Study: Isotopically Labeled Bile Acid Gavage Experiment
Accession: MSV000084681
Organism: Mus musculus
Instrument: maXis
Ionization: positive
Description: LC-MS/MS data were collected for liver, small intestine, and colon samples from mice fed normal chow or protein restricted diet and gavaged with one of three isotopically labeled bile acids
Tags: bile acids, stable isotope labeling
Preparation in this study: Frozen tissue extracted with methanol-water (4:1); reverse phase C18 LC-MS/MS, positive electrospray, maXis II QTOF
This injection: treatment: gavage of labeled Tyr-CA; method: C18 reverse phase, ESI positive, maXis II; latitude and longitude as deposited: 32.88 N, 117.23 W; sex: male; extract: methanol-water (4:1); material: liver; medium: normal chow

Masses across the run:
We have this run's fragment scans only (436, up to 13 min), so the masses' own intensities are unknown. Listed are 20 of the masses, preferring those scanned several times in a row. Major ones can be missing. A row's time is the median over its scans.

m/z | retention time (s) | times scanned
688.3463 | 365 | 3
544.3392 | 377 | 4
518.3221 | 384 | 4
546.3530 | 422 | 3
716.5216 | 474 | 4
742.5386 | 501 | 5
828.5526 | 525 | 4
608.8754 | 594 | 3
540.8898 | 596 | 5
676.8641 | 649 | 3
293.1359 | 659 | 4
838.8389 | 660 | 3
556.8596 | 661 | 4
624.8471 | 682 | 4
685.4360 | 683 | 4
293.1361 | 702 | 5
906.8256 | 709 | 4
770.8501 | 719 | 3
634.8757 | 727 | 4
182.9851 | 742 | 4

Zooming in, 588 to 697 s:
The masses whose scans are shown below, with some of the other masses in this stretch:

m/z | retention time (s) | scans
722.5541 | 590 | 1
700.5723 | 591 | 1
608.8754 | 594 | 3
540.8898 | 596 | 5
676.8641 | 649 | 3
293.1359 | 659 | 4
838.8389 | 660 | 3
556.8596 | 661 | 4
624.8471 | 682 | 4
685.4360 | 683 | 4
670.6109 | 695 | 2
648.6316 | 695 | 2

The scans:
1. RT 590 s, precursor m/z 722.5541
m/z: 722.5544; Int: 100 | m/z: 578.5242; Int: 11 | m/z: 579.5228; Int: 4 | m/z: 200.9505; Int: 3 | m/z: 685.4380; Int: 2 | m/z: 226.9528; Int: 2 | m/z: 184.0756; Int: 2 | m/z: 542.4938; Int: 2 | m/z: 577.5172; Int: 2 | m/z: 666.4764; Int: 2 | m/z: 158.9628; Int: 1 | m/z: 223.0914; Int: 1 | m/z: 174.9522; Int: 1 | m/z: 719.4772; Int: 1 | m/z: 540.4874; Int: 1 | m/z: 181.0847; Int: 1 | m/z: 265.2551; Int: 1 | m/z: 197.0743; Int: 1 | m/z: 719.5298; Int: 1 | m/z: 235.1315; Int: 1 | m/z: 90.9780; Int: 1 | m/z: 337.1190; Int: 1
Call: Tentative composition C42H76NO8+. A better scan would help confirm this.

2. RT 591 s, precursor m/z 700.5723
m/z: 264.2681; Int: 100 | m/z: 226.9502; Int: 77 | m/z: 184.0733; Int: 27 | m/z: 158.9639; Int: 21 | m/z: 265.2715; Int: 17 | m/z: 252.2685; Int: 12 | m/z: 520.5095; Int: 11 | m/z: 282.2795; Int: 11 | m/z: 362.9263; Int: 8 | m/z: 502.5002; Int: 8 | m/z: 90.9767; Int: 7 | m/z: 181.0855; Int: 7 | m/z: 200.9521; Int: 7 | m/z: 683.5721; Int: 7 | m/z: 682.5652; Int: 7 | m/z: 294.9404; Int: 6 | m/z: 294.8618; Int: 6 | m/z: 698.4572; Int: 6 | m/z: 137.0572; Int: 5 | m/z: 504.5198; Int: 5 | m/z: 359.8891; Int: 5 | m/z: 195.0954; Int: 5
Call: [M+H]+ of HexCer 18:1;O2/16:0, C40H77NO8 (rule-based lipid annotation).
Peaks: m/z 520.5095 C34H66NO2+; m/z 282.2795 C18H36NO+; m/z 264.2681 C18H34N+; m/z 252.2685 C17H34N+; m/z 181.0855 C10H13O3+

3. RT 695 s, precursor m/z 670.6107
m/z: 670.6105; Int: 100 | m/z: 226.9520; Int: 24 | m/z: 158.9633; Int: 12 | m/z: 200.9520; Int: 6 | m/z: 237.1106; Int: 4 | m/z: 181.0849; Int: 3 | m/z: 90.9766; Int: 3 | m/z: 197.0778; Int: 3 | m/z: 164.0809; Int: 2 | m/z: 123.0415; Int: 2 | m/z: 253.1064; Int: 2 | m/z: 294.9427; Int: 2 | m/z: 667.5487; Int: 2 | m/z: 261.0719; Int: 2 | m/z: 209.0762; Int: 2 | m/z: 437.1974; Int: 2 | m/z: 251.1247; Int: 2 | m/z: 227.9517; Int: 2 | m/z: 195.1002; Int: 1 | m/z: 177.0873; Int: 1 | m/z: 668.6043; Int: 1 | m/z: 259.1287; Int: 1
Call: Ion formula C42H81NNaO3+; adduct and structure open. Another ion of the same compound would help confirm this.

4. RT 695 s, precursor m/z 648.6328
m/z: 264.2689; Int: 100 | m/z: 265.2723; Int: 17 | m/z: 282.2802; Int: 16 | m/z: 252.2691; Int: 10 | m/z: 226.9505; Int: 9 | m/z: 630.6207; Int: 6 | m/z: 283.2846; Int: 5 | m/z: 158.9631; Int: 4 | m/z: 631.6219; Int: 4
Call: A weak lead: Cer 42:2;O2, C42H81NO3, [M+H]+.
Peaks: m/z 264.2689 C18H34N+; m/z 252.2691 C17H34N+

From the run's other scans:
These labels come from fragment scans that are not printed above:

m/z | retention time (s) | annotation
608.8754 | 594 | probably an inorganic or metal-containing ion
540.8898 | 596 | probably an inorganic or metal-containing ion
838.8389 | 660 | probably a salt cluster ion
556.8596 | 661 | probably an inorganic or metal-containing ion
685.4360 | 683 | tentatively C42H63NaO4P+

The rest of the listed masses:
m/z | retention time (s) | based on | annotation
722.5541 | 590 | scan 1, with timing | tentatively C42H76NO8+, though it may just be [M+Na]+ of the molecule that gives 700.5723 (HexCer 18:1;O2/16:0)
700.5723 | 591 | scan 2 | HexCer 18:1;O2/16:0, C40H77NO8 [M+H]+
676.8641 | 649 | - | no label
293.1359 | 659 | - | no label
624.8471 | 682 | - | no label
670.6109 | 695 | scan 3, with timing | probably [M+Na]+ of the molecule that gives 648.6316 (tentatively Cer 42:2;O2)
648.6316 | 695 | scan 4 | tentatively Cer 42:2;O2, C42H81NO3 [M+H]+

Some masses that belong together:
- At 695 s, 2 masses probably come from one molecule, tentatively Cer 42:2;O2 (C42H81NO3): 648.6316 [M+H]+ and 670.6109 [M+Na]+.